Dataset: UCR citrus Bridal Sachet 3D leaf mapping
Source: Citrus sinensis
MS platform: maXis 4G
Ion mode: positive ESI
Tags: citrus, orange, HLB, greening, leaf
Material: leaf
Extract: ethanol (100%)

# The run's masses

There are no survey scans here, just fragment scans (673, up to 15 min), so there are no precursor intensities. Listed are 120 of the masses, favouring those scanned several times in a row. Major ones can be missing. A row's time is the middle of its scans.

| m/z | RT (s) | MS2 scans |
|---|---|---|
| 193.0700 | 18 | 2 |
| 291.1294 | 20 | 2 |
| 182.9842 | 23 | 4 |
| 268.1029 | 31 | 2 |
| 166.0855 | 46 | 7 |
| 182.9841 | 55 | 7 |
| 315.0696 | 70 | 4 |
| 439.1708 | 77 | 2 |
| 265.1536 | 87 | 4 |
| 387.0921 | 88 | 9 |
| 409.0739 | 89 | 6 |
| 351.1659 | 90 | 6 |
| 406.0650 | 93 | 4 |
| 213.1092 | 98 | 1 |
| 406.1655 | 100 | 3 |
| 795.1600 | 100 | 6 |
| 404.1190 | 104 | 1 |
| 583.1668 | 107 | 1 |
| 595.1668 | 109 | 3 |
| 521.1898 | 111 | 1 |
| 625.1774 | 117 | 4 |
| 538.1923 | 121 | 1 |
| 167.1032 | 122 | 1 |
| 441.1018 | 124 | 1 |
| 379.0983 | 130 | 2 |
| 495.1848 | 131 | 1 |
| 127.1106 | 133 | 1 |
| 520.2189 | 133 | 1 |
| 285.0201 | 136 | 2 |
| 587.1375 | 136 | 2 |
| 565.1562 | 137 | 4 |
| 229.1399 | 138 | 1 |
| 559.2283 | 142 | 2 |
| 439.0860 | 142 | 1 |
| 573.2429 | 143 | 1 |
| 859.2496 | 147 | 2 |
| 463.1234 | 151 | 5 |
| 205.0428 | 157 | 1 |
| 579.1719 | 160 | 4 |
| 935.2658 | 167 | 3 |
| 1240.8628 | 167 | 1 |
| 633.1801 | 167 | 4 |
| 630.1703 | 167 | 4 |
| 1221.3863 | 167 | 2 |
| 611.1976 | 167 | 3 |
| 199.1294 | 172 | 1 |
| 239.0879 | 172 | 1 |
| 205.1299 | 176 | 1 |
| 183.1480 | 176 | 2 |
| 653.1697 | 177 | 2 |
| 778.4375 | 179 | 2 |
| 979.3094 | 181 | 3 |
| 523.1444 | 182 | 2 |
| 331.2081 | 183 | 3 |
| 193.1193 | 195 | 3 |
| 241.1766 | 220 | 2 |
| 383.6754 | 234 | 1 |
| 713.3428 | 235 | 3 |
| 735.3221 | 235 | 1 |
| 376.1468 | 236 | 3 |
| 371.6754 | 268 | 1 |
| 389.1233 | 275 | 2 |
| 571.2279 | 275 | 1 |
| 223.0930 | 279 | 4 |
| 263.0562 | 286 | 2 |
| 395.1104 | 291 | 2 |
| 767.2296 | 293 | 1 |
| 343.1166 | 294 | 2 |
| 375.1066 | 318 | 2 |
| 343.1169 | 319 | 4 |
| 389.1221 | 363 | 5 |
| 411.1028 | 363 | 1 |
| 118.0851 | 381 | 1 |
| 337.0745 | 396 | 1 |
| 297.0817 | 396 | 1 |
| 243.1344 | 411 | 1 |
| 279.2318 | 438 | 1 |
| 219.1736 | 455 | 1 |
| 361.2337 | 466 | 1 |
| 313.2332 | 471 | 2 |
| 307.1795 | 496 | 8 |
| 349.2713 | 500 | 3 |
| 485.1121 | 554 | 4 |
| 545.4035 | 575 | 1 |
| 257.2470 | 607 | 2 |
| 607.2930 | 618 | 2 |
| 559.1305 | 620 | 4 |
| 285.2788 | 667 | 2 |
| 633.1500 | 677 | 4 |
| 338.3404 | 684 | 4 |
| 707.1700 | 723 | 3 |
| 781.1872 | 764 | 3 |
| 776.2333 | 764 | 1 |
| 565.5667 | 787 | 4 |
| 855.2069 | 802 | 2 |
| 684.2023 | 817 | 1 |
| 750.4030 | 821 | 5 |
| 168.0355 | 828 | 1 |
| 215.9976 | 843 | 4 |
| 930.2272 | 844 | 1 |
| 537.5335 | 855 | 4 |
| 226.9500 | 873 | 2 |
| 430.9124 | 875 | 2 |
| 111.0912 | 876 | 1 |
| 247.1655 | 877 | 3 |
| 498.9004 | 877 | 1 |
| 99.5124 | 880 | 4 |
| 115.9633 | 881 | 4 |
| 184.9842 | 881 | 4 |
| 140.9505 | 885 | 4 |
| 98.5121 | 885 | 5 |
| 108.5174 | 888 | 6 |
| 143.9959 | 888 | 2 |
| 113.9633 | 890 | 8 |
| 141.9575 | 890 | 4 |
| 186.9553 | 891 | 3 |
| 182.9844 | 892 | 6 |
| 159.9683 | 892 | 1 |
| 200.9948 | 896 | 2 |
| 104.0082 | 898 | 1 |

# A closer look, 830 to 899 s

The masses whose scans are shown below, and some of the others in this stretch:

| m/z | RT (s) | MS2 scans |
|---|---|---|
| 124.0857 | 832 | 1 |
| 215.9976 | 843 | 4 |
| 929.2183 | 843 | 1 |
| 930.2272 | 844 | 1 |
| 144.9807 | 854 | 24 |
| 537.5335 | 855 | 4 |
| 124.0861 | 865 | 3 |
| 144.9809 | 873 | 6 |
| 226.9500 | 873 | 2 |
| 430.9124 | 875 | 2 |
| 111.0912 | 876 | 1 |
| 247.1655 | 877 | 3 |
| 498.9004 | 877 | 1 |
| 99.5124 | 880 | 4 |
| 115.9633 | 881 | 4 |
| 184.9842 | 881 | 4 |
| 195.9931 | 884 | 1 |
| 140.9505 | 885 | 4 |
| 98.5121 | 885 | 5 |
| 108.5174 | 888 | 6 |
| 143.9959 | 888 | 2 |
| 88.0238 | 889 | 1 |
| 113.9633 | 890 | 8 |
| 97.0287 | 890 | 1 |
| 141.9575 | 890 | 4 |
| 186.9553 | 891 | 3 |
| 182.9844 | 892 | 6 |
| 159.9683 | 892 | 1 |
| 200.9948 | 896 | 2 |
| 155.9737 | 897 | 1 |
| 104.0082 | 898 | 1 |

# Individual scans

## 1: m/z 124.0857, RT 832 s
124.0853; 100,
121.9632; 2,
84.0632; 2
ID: Best ion formula, uncertain: C6H10N3+. A better scan would help confirm this.

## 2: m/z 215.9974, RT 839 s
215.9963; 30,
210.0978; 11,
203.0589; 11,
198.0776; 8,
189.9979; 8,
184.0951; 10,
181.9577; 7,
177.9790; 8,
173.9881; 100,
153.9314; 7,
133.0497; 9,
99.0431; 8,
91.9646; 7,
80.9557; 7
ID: Likely inorganic or metal-containing ion. A better scan would help confirm this. Confidence 0.75.

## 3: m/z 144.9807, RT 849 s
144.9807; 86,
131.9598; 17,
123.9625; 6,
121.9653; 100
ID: Likely inorganic or metal-containing ion. Confidence 0.80.

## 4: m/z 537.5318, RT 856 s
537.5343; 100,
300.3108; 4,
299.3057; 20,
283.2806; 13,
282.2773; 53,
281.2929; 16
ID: Tentatively N-[2-(hexadecanoylamino)ethyl]hexadecanamide, CCCCCCCCCCCCCCCC(=O)NCCNC(=O)CCCCCCCCCCCCCCC or a related isomer (C34H68N2O2, [M+H]+). Confidence 0.66. Class: Fatty Acyls.
Assigned peaks: 281.2929: C18H37N2+ | 282.2773: C18H36NO+ | 299.3057: C18H39N2O+ | 537.5343: C34H69N2O2+ (precursor)

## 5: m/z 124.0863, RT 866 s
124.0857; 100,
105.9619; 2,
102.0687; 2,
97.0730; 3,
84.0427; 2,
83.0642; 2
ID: Best ion formula, uncertain: C6H10N3+.

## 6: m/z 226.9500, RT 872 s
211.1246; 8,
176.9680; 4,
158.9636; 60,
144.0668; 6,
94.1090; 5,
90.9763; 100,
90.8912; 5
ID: Likely salt cluster ion. A better scan would help confirm this. Confidence 0.95.

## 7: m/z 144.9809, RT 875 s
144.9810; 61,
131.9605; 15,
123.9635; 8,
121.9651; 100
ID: Likely inorganic or metal-containing ion. Confidence 0.80.

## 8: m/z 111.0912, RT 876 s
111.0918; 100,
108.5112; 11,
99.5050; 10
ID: Best ion formula, uncertain: C6H11N2+. A better scan would help confirm this.

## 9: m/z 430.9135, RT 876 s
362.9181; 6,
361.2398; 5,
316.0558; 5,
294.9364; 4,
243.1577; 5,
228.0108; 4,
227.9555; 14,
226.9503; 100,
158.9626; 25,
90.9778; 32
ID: Likely salt cluster ion. Confidence 0.80.

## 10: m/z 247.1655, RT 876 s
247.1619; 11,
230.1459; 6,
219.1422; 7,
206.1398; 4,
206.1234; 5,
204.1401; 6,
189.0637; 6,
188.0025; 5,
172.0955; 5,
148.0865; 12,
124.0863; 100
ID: The ion is C12H19N6+. A better scan would help confirm this. Confidence 0.97.
Assigned peaks: 124.0863: C6H10N3+ | 148.0865: C8H10N3+ loss of C4H9N3 | 206.1398: C10H16N5+ loss of C2H3N

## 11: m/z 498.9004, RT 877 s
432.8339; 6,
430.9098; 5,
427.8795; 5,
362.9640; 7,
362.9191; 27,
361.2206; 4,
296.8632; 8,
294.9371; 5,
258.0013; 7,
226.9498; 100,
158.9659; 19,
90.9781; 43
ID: Likely salt cluster ion. Confidence 0.80.

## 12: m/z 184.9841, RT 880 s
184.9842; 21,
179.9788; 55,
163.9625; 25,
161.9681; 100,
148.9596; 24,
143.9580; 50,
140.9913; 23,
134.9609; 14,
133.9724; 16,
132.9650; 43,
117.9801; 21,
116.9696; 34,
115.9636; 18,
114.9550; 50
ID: Likely inorganic or metal-containing ion. Confidence 0.80.

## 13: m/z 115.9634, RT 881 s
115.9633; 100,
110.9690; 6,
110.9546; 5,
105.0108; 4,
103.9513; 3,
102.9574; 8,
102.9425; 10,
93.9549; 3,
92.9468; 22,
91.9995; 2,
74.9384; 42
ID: Likely inorganic or metal-containing ion. Confidence 0.80.

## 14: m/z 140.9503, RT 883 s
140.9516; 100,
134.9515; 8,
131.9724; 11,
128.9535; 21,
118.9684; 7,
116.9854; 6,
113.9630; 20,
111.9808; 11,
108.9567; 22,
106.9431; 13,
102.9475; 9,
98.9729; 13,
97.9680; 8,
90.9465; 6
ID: Likely inorganic or metal-containing ion. A better scan would help confirm this. Confidence 0.78.

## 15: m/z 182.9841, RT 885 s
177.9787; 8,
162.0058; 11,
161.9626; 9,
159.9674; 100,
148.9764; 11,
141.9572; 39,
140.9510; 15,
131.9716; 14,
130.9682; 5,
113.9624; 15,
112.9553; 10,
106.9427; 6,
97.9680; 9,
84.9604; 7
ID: Likely inorganic or metal-containing ion. Confidence 0.80.

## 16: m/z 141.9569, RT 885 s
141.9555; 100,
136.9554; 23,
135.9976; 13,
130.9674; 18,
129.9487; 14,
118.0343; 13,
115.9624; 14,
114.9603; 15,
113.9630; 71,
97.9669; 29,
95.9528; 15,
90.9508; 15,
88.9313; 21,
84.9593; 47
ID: Likely inorganic or metal-containing ion. A better scan would help confirm this. Confidence 0.76.

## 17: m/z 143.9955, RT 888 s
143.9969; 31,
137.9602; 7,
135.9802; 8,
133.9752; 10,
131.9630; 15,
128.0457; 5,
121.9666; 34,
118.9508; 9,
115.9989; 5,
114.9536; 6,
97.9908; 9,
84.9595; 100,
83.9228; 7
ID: Likely inorganic or metal-containing ion. Confidence 0.80.

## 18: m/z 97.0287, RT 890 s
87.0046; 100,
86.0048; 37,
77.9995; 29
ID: Best ion formula, uncertain: C5H5O2+. A better scan would help confirm this.

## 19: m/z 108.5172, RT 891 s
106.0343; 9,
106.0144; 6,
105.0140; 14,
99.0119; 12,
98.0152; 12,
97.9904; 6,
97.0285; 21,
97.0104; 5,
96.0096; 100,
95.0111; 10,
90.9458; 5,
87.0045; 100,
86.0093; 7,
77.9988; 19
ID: Likely inorganic or metal-containing ion. A better scan would help confirm this. Confidence 0.78.

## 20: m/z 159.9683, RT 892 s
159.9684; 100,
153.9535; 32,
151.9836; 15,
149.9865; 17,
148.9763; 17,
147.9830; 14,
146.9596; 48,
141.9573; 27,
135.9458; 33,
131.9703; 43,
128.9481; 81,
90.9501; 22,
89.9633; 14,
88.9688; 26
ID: Likely inorganic or metal-containing ion. A better scan would help confirm this. Confidence 0.78.

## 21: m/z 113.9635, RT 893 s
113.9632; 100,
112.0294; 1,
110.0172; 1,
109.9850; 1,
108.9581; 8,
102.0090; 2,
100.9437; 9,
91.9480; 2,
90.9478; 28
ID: Likely inorganic or metal-containing ion. Confidence 0.80.

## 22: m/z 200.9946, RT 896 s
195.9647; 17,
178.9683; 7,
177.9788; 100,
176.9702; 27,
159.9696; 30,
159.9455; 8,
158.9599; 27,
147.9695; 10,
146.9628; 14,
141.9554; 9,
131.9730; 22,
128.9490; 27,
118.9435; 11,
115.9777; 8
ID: Likely inorganic or metal-containing ion. Confidence 0.80.

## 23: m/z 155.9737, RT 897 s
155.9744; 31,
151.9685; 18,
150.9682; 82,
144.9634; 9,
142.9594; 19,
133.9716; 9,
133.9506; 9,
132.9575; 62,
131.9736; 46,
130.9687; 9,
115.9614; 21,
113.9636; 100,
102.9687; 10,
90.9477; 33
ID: Likely inorganic or metal-containing ion. Confidence 0.80.

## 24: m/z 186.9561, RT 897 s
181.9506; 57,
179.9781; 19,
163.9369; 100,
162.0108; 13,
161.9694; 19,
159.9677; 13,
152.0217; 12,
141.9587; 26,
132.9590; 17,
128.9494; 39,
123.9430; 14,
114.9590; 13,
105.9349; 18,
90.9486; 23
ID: Likely inorganic or metal-containing ion. A better scan would help confirm this. Confidence 0.78.

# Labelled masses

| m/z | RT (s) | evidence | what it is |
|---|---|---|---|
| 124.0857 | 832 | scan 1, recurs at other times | tentatively C6H10N3+ (perhaps background, or a peak's tail) |
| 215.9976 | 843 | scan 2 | probably an inorganic or metal-containing ion |
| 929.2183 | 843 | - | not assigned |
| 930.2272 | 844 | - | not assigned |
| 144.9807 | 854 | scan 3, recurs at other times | probably an inorganic or metal-containing ion (perhaps background, or a peak's tail) |
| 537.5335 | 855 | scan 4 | tentatively N-[2-(hexadecanoylamino)ethyl]hexadecanamide or an isomer, C34H68N2O2 [M+H]+, usually a lab contaminant |
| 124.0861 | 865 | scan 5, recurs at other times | tentatively C6H10N3+ (perhaps background, or a peak's tail) |
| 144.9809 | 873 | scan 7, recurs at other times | probably an inorganic or metal-containing ion (perhaps background, or a peak's tail) |
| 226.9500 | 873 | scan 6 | probably a salt cluster ion |
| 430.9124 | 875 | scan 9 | probably a salt cluster ion |
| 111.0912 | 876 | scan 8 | tentatively C6H11N2+ |
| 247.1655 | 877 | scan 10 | probably C12H19N6+ |
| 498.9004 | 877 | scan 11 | probably a salt cluster ion |
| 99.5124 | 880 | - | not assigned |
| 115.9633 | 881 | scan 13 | probably an inorganic or metal-containing ion |
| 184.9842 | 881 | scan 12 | probably an inorganic or metal-containing ion |
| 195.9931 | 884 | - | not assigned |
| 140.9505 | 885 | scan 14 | probably an inorganic or metal-containing ion |
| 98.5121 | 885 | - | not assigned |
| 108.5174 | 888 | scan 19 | probably an inorganic or metal-containing ion |
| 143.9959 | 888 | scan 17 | probably an inorganic or metal-containing ion |
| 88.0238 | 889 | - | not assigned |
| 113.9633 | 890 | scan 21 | probably an inorganic or metal-containing ion |
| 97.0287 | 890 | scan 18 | tentatively C5H5O2+ |
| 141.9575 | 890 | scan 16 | probably an inorganic or metal-containing ion |
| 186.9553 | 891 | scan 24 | probably an inorganic or metal-containing ion |
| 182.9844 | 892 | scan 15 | probably an inorganic or metal-containing ion |
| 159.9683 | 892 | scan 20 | probably an inorganic or metal-containing ion |
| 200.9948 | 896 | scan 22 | probably an inorganic or metal-containing ion |
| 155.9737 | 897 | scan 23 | probably an inorganic or metal-containing ion |
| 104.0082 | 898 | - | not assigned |